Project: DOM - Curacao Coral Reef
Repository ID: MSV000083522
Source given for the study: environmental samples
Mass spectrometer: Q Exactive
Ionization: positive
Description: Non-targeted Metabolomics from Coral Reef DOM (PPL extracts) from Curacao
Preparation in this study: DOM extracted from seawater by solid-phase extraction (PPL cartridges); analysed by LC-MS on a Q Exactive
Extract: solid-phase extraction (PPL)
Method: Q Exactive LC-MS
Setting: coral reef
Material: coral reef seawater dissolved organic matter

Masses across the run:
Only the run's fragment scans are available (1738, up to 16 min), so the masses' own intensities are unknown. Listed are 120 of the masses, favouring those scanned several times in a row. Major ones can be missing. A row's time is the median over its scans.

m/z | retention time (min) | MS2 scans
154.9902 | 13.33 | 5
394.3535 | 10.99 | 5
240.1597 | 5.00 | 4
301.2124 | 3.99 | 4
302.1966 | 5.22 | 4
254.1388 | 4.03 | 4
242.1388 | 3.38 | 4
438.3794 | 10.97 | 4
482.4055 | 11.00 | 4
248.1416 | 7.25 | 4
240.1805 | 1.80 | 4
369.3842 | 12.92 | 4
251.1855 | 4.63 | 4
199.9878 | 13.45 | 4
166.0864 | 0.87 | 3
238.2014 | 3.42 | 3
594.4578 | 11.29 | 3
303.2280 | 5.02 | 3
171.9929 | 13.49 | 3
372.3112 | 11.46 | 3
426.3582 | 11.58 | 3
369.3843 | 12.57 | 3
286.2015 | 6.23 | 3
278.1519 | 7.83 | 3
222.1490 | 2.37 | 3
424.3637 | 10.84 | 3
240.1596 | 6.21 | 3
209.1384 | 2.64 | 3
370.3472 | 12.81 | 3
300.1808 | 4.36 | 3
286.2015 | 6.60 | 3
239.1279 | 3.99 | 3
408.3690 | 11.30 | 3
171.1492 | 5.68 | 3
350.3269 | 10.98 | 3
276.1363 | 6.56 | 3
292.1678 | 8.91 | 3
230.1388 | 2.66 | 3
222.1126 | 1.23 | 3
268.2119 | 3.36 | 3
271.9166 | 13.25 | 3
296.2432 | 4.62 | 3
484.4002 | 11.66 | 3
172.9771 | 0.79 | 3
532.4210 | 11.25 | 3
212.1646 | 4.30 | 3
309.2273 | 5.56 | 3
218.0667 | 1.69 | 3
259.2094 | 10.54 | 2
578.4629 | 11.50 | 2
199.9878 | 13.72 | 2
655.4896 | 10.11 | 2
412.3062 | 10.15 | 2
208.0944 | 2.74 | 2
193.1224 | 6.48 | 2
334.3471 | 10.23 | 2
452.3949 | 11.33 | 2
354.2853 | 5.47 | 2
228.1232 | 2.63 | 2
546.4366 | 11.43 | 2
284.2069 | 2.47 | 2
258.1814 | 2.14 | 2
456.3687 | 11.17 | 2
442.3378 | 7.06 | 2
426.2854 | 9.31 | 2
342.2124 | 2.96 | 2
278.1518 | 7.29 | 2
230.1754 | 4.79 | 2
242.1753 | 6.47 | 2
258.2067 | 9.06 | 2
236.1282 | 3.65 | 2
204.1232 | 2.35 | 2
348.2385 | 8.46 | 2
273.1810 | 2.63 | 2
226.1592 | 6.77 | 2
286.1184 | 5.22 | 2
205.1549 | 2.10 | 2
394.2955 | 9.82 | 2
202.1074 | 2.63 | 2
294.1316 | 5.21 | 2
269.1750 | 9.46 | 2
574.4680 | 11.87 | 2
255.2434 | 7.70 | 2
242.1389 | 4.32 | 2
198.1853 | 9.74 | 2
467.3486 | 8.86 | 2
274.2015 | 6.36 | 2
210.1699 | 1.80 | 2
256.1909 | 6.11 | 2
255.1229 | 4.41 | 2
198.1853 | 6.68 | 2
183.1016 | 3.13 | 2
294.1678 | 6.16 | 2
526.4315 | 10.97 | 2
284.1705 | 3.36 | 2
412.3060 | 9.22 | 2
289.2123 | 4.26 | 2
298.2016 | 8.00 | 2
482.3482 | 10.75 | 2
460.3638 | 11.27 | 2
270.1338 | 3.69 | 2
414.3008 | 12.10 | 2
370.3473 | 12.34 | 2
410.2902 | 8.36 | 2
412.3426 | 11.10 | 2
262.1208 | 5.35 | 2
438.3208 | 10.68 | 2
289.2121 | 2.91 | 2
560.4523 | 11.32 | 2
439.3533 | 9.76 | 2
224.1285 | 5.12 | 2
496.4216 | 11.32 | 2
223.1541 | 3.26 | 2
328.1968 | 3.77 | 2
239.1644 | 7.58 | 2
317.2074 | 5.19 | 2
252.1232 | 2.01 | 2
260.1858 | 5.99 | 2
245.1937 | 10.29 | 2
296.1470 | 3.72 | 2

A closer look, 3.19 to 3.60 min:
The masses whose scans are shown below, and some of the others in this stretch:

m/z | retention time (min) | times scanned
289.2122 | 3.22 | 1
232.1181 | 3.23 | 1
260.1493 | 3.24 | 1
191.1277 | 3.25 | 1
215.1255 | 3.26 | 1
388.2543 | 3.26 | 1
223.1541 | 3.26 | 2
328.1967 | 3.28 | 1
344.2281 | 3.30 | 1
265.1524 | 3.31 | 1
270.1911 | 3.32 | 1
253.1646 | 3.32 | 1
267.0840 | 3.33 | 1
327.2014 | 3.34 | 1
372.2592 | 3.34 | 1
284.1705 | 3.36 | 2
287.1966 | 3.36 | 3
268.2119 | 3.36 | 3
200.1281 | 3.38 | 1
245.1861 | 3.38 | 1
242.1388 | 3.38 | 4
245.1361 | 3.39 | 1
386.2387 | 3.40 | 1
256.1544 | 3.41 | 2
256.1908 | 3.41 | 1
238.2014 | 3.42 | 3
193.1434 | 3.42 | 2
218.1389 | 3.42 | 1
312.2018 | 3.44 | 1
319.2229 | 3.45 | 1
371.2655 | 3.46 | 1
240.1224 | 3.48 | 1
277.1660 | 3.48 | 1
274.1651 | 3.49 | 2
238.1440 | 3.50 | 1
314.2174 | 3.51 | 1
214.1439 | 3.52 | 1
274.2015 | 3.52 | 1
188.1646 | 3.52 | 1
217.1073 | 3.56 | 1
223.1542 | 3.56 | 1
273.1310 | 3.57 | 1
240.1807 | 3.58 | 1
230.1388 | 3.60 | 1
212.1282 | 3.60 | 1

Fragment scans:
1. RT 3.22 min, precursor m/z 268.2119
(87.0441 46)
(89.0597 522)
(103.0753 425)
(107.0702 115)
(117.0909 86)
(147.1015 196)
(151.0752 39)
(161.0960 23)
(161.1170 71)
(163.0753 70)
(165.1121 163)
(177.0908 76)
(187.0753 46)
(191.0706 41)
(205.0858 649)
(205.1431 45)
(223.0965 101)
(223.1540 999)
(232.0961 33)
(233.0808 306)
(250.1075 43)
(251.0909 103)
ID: Likely formula C12H26O5 ([M+NH4]+, ion C12H30NO5+). Likely class: Organooxygen compounds.
Assigned peaks: 87.0441 C4H7O2+ | 89.0597 C4H9O2+ | 103.0753 C5H11O2+ | 107.0702 C4H11O3+ loss of C8H19NO2 | 117.0909 C6H13O2+ | 147.1015 C7H15O3+ | 165.1121 C7H17O4+ loss of C5H13NO | 205.1431 C10H21O4+ | 223.1540 C10H23O5+ loss of C2H7N

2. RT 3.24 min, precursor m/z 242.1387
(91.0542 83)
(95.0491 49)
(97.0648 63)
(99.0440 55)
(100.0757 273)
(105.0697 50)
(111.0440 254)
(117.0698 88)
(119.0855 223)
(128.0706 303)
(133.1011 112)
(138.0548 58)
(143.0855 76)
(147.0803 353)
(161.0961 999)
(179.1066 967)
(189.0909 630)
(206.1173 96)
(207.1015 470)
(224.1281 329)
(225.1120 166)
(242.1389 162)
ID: The ion is C12H20NO4+.
Assigned peaks: 91.0542 C7H7+ loss of C5H13NO4 | 95.0491 C6H7O+ loss of C6H13NO3 | 97.0648 C6H9O+ loss of C6H11NO3 | 99.0440 C5H7O2+ loss of C7H13NO2 | 100.0757 C5H10NO+ loss of C7H10O3 | 105.0697 C8H9+ loss of C4H11NO4 | 111.0440 C6H7O2+ loss of C6H13NO2 | 117.0698 C9H9+ | 119.0855 C9H11+ loss of C3H9NO4 | 128.0706 C6H10NO2+ loss of C6H10O2 | 133.1011 C10H13+ loss of C2H7NO4 | 138.0548 C7H8NO2+ loss of C5H12O2 | 143.0855 C11H11+ | 147.0803 C10H11O+ | 161.0961 C11H13O+ | 179.1066 C11H15O2+ loss of CH5NO2 | 189.0909 C12H13O2+ loss of 2 H2O + NH3 | 206.1173 C12H16NO2+ loss of 2 H2O | 207.1015 C12H15O3+ loss of H2O + NH3 | 224.1281 C12H18NO3+ loss of H2O | 225.1120 C12H17O4+ loss of NH3 | 242.1389 precursor

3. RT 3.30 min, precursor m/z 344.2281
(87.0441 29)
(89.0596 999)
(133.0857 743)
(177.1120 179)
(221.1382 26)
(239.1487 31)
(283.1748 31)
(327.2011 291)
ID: [M+NH4]+ of C14H30O8: heptaethylene glycol, OCCOCCOCCOCCOCCOCCOCCO.
Assigned peaks: 89.0596 C4H9O2+ from *CCOCCO | 133.0857 C6H13O3+ from *CCOCCOCCO | 177.1120 C8H17O4+ from *CCOCCOCCOCCO | 327.2011 C14H31O8+ loss of NH3
Structure candidates for C14H30O8 [M+NH4]+, most likely first: heptaethylene glycol, OCCOCCOCCOCCOCCOCCOCCO (0.96) | none of these (0.04)

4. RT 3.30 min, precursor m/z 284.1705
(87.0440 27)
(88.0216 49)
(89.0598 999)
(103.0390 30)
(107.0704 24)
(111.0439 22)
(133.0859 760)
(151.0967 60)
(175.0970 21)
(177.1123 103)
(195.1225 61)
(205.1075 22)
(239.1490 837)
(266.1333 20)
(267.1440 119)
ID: Likely formula C11H22O7 ([M+NH4]+, ion C11H26NO7+).
Assigned peaks: 89.0598 C4H9O2+ loss of C7H17NO5 | 133.0859 C6H13O3+ loss of C5H13NO4 | 151.0967 C6H15O4+ loss of C5H11NO3 | 177.1123 C8H17O4+ loss of C3H9NO3 | 195.1225 C8H19O5+ loss of C3H7NO2 | 239.1490 C10H23O6+ loss of CH3NO | 267.1440 C11H23O7+ loss of NH3
Structure candidates for C11H22O7 [M+NH4]+, most likely first: O=COCCOCCOCCOCCOCCO (in silico) (0.21) | none of these (0.79)

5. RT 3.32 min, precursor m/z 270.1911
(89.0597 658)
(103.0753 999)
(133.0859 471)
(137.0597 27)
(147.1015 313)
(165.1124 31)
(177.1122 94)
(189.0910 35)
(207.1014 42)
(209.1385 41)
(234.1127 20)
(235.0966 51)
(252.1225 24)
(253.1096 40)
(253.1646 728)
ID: [M+NH4]+ of C11H24O6: 2,5,8,11,14-Pentaoxahexadecan-16-ol, COCCOCCOCCOCCOCCO. Likely class: Organooxygen compounds.
Assigned peaks: 89.0597 C4H9O2+ | 103.0753 C5H11O2+ from *CCOCCOC | 133.0859 C6H13O3+ | 147.1015 C7H15O3+ from *CCOCCOCCOC | 177.1122 C8H17O4+ | 209.1385 C9H21O5+ loss of C2H7NO | 253.1646 C11H25O6+ loss of NH3
Structure candidates for C11H24O6 [M+NH4]+, most likely first: 2,5,8,11,14-Pentaoxahexadecan-16-ol, COCCOCCOCCOCCOCCO (0.95) | none of these (0.05)

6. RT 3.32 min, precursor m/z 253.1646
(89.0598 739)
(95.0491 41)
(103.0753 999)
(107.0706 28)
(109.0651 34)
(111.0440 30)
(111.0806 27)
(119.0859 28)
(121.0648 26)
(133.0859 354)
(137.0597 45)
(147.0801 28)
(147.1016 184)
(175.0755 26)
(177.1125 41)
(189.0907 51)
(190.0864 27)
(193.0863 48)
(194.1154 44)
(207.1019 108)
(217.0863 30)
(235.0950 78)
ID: Elutes with scan 5, and together they fit one molecule, C11H24O6, as [M+NH4]+ there and [M+H]+ here. Likely 2,5,8,11,14-Pentaoxahexadecan-16-ol, COCCOCCOCCOCCOCCO (C11H24O6, [M+H]+).
Assigned peaks: 89.0598 C4H9O2+ loss of C7H16O4 | 95.0491 C6H7O+ | 103.0753 C5H11O2+ from *CCOCCOC | 133.0859 C6H13O3+ loss of C5H12O3 | 137.0597 C8H9O2+ | 147.1016 C7H15O3+ from *CCOCCOCCOC | 177.1125 C8H17O4+ loss of C3H8O2
Structure candidates for C11H24O6 [M+H]+, most likely first: 2,5,8,11,14-Pentaoxahexadecan-16-ol, COCCOCCOCCOCCOCCO (0.81) | none of these (0.19)

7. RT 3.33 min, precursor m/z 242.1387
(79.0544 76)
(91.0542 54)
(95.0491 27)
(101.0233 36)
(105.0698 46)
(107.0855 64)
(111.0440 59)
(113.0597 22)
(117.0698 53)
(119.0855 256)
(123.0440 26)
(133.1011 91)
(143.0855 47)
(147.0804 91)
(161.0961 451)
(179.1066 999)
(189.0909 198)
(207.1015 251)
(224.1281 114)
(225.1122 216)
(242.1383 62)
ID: The ion is C12H20NO4+.
Assigned peaks: 79.0544 C6H7+ loss of C6H13NO4 | 91.0542 C7H7+ loss of C5H13NO4 | 105.0698 C8H9+ loss of C4H11NO4 | 107.0855 C8H11+ loss of C4H9NO4 | 111.0440 C6H7O2+ loss of C6H13NO2 | 117.0698 C9H9+ | 119.0855 C9H11+ loss of C3H9NO4 | 133.1011 C10H13+ loss of C2H7NO4 | 143.0855 C11H11+ | 147.0804 C10H11O+ | 161.0961 C11H13O+ | 179.1066 C11H15O2+ loss of CH5NO2 | 189.0909 C12H13O2+ loss of 2 H2O + NH3 | 207.1015 C12H15O3+ loss of H2O + NH3 | 224.1281 C12H18NO3+ loss of H2O | 225.1122 C12H17O4+ loss of NH3 | 242.1383 precursor

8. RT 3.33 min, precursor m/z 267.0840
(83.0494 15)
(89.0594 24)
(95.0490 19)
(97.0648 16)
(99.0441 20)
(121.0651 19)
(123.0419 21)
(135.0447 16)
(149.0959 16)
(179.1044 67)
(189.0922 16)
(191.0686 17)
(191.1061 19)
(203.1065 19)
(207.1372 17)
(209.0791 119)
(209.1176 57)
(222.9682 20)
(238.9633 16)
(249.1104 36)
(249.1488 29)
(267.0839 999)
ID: Best ion formula, uncertain: C11H16NaO6+.
Assigned peaks: 83.0494 C5H7O+ loss of C6H9NaO5 | 89.0594 C4H9O2+ loss of C7H7NaO4 | 95.0490 C6H7O+ loss of C5H9NaO5 | 97.0648 C6H9O+ loss of C5H7NaO5 | 99.0441 C5H7O2+ loss of C6H9NaO4 | 121.0651 C8H9O+ loss of C3H7NaO5 | 123.0419 C5H8NaO2+ loss of C6H8O4 | 135.0447 C8H7O2+ | 149.0959 C10H13O+ loss of CH3NaO5 | 179.1044 C9H16NaO2+ loss of C2O4 | 191.0686 C9H12NaO3+ loss of C2H4O3 | 209.0791 C9H14NaO4+ loss of C2H2O2 | 267.0839 precursor

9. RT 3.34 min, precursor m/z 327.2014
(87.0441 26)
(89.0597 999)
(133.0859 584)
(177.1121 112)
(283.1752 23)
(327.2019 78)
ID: Elutes with scan 3, and the two masses fit one molecule, C14H30O8, as [M+NH4]+ there and [M+H]+ here. The ion is then C14H31O8+.
Assigned peaks: 89.0597 C4H9O2+ | 133.0859 C6H13O3+ loss of C8H18O5 | 177.1121 C8H17O4+ loss of C6H14O4 | 327.2019 precursor

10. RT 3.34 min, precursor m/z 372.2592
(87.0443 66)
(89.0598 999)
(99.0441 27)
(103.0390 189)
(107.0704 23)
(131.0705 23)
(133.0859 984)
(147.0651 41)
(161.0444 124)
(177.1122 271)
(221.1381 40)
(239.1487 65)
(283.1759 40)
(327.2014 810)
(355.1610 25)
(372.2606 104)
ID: Likely formula C16H34O8 ([M+NH4]+, ion C16H38NO8+). Likely class: Organooxygen compounds.
Assigned peaks: 87.0443 C4H7O2+ | 89.0598 C4H9O2+ | 103.0390 C4H7O3+ | 133.0859 C6H13O3+ | 147.0651 C6H11O4+ | 161.0444 C6H9O5+ | 177.1122 C8H17O4+ | 239.1487 C10H23O6+ loss of C6H15NO2 | 327.2014 C14H31O8+ loss of C2H7N | 372.2606 precursor

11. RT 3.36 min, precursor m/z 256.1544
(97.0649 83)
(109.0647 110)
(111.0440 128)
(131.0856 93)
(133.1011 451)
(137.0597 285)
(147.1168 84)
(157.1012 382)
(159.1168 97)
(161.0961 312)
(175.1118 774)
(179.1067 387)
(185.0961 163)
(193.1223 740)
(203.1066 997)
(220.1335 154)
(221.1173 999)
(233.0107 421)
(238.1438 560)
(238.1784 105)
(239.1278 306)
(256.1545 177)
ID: The ion is C13H22NO4+.
Assigned peaks: 97.0649 C6H9O+ loss of C7H13NO3 | 109.0647 C7H9O+ loss of C6H13NO3 | 111.0440 C6H7O2+ loss of C7H15NO2 | 131.0856 C10H11+ | 133.1011 C10H13+ loss of C3H9NO4 | 137.0597 C8H9O2+ loss of C5H13NO2 | 147.1168 C11H15+ loss of C2H7NO4 | 157.1012 C12H13+ | 159.1168 C12H15+ | 161.0961 C11H13O+ | 175.1118 C12H15O+ | 179.1067 C11H15O2+ loss of C2H7NO2 | 185.0961 C13H13O+ | 193.1223 C12H17O2+ loss of CH5NO2 | 203.1066 C13H15O2+ loss of 2 H2O + NH3 | 220.1335 C13H18NO2+ loss of 2 H2O | 221.1173 C13H17O3+ loss of H2O + NH3 | 238.1438 C13H20NO3+ loss of H2O | 239.1278 C13H19O4+ loss of NH3 | 256.1545 precursor

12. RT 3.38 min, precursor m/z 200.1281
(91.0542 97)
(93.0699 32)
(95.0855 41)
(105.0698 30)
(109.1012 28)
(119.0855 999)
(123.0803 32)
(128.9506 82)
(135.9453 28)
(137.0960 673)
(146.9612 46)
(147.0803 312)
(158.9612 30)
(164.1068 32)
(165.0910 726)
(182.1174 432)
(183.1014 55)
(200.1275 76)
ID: The ion is C10H18NO3+.
Assigned peaks: 91.0542 C7H7+ | 95.0855 C7H11+ loss of C3H7NO3 | 119.0855 C9H11+ | 137.0960 C9H13O+ loss of CH5NO2 | 147.0803 C10H11O+ loss of 2 H2O + NH3 | 165.0910 C10H13O2+ loss of H2O + NH3 | 182.1174 C10H16NO2+ loss of H2O | 183.1014 C10H15O3+ loss of NH3 | 200.1275 precursor

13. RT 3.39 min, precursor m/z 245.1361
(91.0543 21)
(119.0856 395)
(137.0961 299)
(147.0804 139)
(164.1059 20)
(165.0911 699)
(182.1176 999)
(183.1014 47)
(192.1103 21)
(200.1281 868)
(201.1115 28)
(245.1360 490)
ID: The ion is C10H22NaO5+. Another ion of the same compound would help confirm this.

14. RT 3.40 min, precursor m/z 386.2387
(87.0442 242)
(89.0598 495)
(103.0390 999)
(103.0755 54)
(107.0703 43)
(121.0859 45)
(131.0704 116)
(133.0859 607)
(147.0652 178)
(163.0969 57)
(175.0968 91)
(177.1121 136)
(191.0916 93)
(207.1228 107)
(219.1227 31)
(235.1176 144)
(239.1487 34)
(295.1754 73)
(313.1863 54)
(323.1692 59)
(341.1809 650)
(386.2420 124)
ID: Likely formula C16H32O9 ([M+NH4]+, ion C16H36NO9+).
Assigned peaks: 87.0442 C4H7O2+ | 89.0598 C4H9O2+ | 103.0390 C4H7O3+ | 103.0755 C5H11O2+ | 107.0703 C4H11O3+ | 131.0704 C6H11O3+ | 133.0859 C6H13O3+ | 147.0652 C6H11O4+ | 163.0969 C7H15O4+ | 175.0968 C8H15O4+ | 177.1121 C8H17O4+ | 191.0916 C8H15O5+ | 207.1228 C9H19O5+ loss of C7H17NO4 | 295.1754 C13H27O7+ loss of C3H9NO2 | 313.1863 C13H29O8+ loss of C3H7NO | 323.1692 C14H27O8+ | 341.1809 C14H29O9+ loss of C2H7N | 386.2420 precursor
Structure candidates for C16H32O9 [M+NH4]+, most likely first: CCOC(=O)COCCOCCOCCOCCOCCOCCO (0.14) | none of these (0.86)

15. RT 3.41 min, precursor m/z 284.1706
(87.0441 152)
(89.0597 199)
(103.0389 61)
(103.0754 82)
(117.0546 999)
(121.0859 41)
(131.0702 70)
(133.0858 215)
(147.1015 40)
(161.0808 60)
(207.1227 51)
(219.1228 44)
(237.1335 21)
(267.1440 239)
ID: [M+NH4]+ of C11H22O7; best candidate, uncertain: COC(=O)COCCOCCOCCOCCO.
Assigned peaks: 87.0441 C4H7O2+ | 89.0597 C4H9O2+ loss of C7H17NO5 | 103.0389 C4H7O3+ | 103.0754 C5H11O2+ loss of C6H15NO5 | 117.0546 C5H9O3+ | 131.0702 C6H11O3+ | 133.0858 C6H13O3+ loss of C5H13NO4 | 147.1015 C7H15O3+ loss of C4H11NO4 | 207.1227 C9H19O5+ loss of C2H7NO2 | 219.1228 C10H19O5+ | 267.1440 C11H23O7+ loss of NH3
Structure candidates for C11H22O7 [M+NH4]+, most likely first: COC(=O)COCCOCCOCCOCCO (0.69) | none of these (0.31)

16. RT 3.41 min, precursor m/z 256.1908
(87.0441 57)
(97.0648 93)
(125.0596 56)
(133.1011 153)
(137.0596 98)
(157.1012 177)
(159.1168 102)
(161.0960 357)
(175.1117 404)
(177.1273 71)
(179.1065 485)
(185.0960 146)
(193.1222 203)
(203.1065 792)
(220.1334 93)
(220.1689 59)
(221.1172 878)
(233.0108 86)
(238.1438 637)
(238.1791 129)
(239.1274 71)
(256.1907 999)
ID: Best ion formula, uncertain: C14H26NO3+.

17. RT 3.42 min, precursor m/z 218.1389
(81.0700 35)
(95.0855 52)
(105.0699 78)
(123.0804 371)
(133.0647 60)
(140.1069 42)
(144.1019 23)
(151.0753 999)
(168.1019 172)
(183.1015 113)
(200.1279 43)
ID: The ion is C10H20NO4+.
Assigned peaks: 95.0855 C7H11+ loss of C3H9NO4 | 105.0699 C8H9+ | 123.0804 C8H11O+ | 133.0647 C9H9O+ | 151.0753 C9H11O2+ | 168.1019 C9H14NO2+ | 183.1015 C10H15O3+ loss of H2O + NH3 | 200.1279 C10H18NO3+ loss of H2O

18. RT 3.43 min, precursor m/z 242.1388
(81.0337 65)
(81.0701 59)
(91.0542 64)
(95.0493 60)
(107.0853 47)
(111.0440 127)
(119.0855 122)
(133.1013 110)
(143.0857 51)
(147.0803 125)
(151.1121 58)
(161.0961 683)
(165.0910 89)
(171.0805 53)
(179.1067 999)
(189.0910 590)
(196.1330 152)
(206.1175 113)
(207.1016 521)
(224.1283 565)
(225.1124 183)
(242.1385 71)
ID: The ion is C12H20NO4+.
Assigned peaks: 81.0337 C5H5O+ loss of C7H15NO3 | 81.0701 C6H9+ loss of C6H11NO4 | 91.0542 C7H7+ loss of C5H13NO4 | 95.0493 C6H7O+ loss of C6H13NO3 | 107.0853 C8H11+ loss of C4H9NO4 | 111.0440 C6H7O2+ loss of C6H13NO2 | 119.0855 C9H11+ loss of C3H9NO4 | 133.1013 C10H13+ loss of C2H7NO4 | 143.0857 C11H11+ | 147.0803 C10H11O+ | 151.1121 C10H15O+ loss of C2H5NO3 | 161.0961 C11H13O+ | 165.0910 C10H13O2+ loss of C2H7NO2 | 171.0805 C12H11O+ | 179.1067 C11H15O2+ loss of CH5NO2 | 189.0910 C12H13O2+ loss of 2 H2O + NH3 | 196.1330 C11H18NO2+ loss of CH2O2 | 206.1175 C12H16NO2+ loss of 2 H2O | 207.1016 C12H15O3+ loss of H2O + NH3 | 224.1283 C12H18NO3+ loss of H2O | 225.1124 C12H17O4+ loss of NH3 | 242.1385 precursor

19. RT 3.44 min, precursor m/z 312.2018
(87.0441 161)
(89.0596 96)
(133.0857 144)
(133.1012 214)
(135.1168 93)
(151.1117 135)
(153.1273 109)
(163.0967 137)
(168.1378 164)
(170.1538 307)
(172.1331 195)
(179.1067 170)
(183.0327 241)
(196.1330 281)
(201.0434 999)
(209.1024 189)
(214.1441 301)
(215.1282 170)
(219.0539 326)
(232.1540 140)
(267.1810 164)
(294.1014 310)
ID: The ion is C13H30NO7+. This scan alone may not settle the call.
Assigned peaks: 87.0441 C4H7O2+ | 89.0596 C4H9O2+ | 133.0857 C6H13O3+ loss of C7H17NO4 | 133.1012 C10H13+ | 135.1168 C10H15+ | 151.1117 C10H15O+ | 153.1273 C10H17O+ | 163.0967 C7H15O4+ loss of C6H15NO3 | 168.1378 C10H18NO+ | 170.1538 C10H20NO+ | 179.1067 C11H15O2+ | 196.1330 C11H18NO2+ | 209.1024 C8H17O6+ loss of C5H13NO | 214.1441 C11H20NO3+ | 215.1282 C11H19O4+ | 232.1540 C11H22NO4+ | 267.1810 C12H27O6+ loss of CH3NO

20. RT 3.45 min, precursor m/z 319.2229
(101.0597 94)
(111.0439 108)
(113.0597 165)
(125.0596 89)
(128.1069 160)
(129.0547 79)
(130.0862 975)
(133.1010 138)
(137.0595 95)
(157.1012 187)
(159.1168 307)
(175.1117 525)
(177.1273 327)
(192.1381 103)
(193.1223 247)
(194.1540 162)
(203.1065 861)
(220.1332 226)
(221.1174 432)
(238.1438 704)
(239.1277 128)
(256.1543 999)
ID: Best ion formula, uncertain: C15H31N2O5+.
Assigned peaks: 101.0597 C5H9O2+ | 111.0439 C6H7O2+ | 113.0597 C6H9O2+ | 125.0596 C7H9O2+ | 128.1069 C7H14NO+ loss of C8H17NO4 | 129.0547 C6H9O3+ loss of C9H22N2O2 | 130.0862 C6H12NO2+ loss of C9H19NO3 | 133.1010 C10H13+ | 137.0595 C8H9O2+ | 157.1012 C12H13+ | 159.1168 C12H15+ | 175.1117 C12H15O+ | 177.1273 C12H17O+ | 192.1381 C12H18NO+ | 193.1223 C12H17O2+ | 194.1540 C12H20NO+ | 220.1332 C13H18NO2+ | 238.1438 C13H20NO3+ | 256.1543 C13H22NO4+

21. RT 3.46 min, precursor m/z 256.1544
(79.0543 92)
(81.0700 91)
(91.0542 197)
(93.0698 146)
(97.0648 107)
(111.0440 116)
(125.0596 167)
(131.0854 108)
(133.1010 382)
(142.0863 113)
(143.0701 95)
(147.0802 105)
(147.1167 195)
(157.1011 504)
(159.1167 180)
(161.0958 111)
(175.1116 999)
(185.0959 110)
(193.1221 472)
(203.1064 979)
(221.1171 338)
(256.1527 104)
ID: The ion is C13H22NO4+.
Assigned peaks: 79.0543 C6H7+ loss of C7H15NO4 | 81.0700 C6H9+ loss of C7H13NO4 | 91.0542 C7H7+ loss of C6H15NO4 | 93.0698 C7H9+ loss of C6H13NO4 | 97.0648 C6H9O+ loss of C7H13NO3 | 111.0440 C6H7O2+ loss of C7H15NO2 | 125.0596 C7H9O2+ loss of C6H13NO2 | 131.0854 C10H11+ | 133.1010 C10H13+ loss of C3H9NO4 | 143.0701 C7H11O3+ loss of C6H11NO | 147.0802 C10H11O+ | 147.1167 C11H15+ loss of C2H7NO4 | 157.1011 C12H13+ | 159.1167 C12H15+ | 161.0958 C11H13O+ | 175.1116 C12H15O+ | 185.0959 C13H13O+ | 193.1221 C12H17O2+ loss of CH5NO2 | 203.1064 C13H15O2+ loss of 2 H2O + NH3 | 221.1171 C13H17O3+ loss of H2O + NH3 | 256.1527 precursor

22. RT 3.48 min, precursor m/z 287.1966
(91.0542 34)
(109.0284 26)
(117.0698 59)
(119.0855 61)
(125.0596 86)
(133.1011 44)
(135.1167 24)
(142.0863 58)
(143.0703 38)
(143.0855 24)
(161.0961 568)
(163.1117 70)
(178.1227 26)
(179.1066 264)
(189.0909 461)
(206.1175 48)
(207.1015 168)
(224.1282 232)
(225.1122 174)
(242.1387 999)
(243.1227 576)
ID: Best ion formula, uncertain: C14H27N2O4+. Another ion of the same compound would help confirm this.
Assigned peaks: 117.0698 C9H9+ | 119.0855 C9H11+ | 125.0596 C7H9O2+ loss of C7H18N2O2 | 133.1011 C10H13+ | 142.0863 C7H12NO2+ loss of C7H15NO2 | 161.0961 C11H13O+ | 163.1117 C11H15O+ | 179.1066 C11H15O2+ | 206.1175 C12H16NO2+ | 224.1282 C12H18NO3+ | 242.1387 C12H20NO4+ loss of C2H7N

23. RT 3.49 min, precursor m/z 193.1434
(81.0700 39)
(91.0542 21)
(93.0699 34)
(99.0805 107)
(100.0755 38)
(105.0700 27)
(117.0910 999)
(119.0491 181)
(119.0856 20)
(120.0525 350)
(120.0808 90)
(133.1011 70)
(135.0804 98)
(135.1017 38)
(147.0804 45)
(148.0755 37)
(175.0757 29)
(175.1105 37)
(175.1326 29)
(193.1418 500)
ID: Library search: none. No formula scored well. Fragments with one fitting formula: 120.0808 C8H10N+, 117.0910 C6H13O2+.

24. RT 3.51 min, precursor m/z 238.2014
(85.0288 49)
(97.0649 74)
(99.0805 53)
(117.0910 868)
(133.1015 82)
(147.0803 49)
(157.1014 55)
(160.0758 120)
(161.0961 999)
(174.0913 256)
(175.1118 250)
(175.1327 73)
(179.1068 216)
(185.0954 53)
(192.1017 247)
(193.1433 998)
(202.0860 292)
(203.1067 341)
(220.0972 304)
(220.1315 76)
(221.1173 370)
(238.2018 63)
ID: Best ion formula, uncertain: C11H28NO4+. This scan alone may not settle the call.

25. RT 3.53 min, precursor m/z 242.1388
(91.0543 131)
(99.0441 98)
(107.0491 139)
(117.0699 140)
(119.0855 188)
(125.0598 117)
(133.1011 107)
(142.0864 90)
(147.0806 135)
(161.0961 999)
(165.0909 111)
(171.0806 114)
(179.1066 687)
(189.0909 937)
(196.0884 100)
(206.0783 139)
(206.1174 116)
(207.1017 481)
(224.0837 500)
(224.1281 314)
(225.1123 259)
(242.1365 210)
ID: The ion is C12H20NO4+.
Assigned peaks: 91.0543 C7H7+ loss of C5H13NO4 | 99.0441 C5H7O2+ loss of C7H13NO2 | 107.0491 C7H7O+ loss of C5H13NO3 | 117.0699 C9H9+ | 119.0855 C9H11+ loss of C3H9NO4 | 125.0598 C7H9O2+ loss of C5H11NO2 | 133.1011 C10H13+ loss of C2H7NO4 | 142.0864 C7H12NO2+ loss of C5H8O2 | 147.0806 C10H11O+ | 161.0961 C11H13O+ | 165.0909 C10H13O2+ loss of C2H7NO2 | 171.0806 C12H11O+ | 179.1066 C11H15O2+ loss of CH5NO2 | 189.0909 C12H13O2+ loss of 2 H2O + NH3 | 206.1174 C12H16NO2+ loss of 2 H2O | 207.1017 C12H15O3+ loss of H2O + NH3 | 224.1281 C12H18NO3+ loss of H2O | 225.1123 C12H17O4+ loss of NH3 | 242.1365 precursor

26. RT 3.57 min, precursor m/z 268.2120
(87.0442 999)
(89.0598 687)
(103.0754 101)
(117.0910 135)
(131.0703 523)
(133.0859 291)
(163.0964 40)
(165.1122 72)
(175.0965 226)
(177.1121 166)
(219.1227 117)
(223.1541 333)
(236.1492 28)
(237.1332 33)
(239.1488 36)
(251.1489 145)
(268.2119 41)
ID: Likely formula C12H26O5 ([M+NH4]+, ion C12H30NO5+).
Assigned peaks: 87.0442 C4H7O2+ | 89.0598 C4H9O2+ | 103.0754 C5H11O2+ | 117.0910 C6H13O2+ | 131.0703 C6H11O3+ | 133.0859 C6H13O3+ | 165.1122 C7H17O4+ loss of C5H13NO | 223.1541 C10H23O5+ loss of C2H7N | 268.2119 precursor

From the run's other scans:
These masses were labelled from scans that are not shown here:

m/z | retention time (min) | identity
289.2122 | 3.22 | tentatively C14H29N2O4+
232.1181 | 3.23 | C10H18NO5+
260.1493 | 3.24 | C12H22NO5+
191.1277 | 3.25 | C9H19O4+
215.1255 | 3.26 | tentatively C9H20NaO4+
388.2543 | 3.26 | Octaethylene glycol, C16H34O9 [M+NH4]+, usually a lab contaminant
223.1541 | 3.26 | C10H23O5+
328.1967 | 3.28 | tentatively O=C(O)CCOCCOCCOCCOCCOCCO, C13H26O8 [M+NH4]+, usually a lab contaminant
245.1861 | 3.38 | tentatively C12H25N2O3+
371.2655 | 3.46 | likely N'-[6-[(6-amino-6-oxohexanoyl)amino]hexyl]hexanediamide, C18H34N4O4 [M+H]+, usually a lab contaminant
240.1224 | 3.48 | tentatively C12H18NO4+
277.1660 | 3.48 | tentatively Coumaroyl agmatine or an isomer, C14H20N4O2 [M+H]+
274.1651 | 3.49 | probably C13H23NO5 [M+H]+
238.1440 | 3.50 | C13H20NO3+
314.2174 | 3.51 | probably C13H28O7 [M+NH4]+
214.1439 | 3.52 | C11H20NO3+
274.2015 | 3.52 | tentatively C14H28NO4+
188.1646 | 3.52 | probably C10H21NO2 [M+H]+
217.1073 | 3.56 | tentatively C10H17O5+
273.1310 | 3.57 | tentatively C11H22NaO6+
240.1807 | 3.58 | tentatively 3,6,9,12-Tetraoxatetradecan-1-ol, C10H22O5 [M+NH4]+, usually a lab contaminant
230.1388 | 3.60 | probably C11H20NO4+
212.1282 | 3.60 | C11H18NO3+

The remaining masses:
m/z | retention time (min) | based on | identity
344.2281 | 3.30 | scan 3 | heptaethylene glycol, C14H30O8 [M+NH4]+, usually a lab contaminant
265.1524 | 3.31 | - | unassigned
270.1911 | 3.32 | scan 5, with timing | probably [M+NH4]+ of the molecule that gives 253.1646 (likely 2,5,8,11,14-Pentaoxahexadecan-16-ol), usually a lab contaminant
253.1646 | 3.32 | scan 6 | likely 2,5,8,11,14-Pentaoxahexadecan-16-ol, C11H24O6 [M+H]+, usually a lab contaminant
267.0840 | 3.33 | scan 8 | tentatively C11H16NaO6+
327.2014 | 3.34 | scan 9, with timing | probably [M+H]+ of the molecule that gives 344.2281 (heptaethylene glycol), usually a lab contaminant
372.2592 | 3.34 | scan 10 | probably C16H34O8 [M+NH4]+, in a PEG-type series, so probably a contaminant
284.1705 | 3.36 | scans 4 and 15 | tentatively COC(=O)COCCOCCOCCOCCO, C11H22O7 [M+NH4]+, usually a lab contaminant
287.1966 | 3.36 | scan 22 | tentatively C14H27N2O4+
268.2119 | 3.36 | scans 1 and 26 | probably C12H26O5 [M+NH4]+
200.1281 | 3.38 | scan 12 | C10H18NO3+
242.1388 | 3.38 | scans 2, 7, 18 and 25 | C12H20NO4+
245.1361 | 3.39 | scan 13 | probably C10H22NaO5+
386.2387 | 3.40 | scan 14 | probably C16H32O9 [M+NH4]+
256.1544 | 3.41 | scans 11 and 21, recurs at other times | C13H22NO4+ (perhaps background, or a peak's tail)
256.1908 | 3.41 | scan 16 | tentatively C14H26NO3+
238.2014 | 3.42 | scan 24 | tentatively C11H28NO4+
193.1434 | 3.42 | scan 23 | unassigned
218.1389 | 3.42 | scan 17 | C10H20NO4+
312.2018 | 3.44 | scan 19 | probably C13H30NO7+
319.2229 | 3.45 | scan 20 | tentatively C15H31N2O5+
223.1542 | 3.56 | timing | probably [M+H]+ of the molecule that gives 240.1807 (tentatively 3,6,9,12-Tetraoxatetradecan-1-ol), usually a lab contaminant

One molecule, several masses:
- At 3.30 min, 2 masses probably come from one molecule, heptaethylene glycol (C14H30O8), usually a lab contaminant: 344.2281 [M+NH4]+ and 327.2014 [M+H]+.
- At 3.32 min, 2 masses probably come from one molecule, likely 2,5,8,11,14-Pentaoxahexadecan-16-ol (C11H24O6), usually a lab contaminant: 253.1646 [M+H]+ and 270.1911 [M+NH4]+.
- At 3.58 min, 2 masses probably come from one molecule, tentatively 3,6,9,12-Tetraoxatetradecan-1-ol (C10H22O5), usually a lab contaminant: 240.1807 [M+NH4]+ and 223.1542 [M+H]+.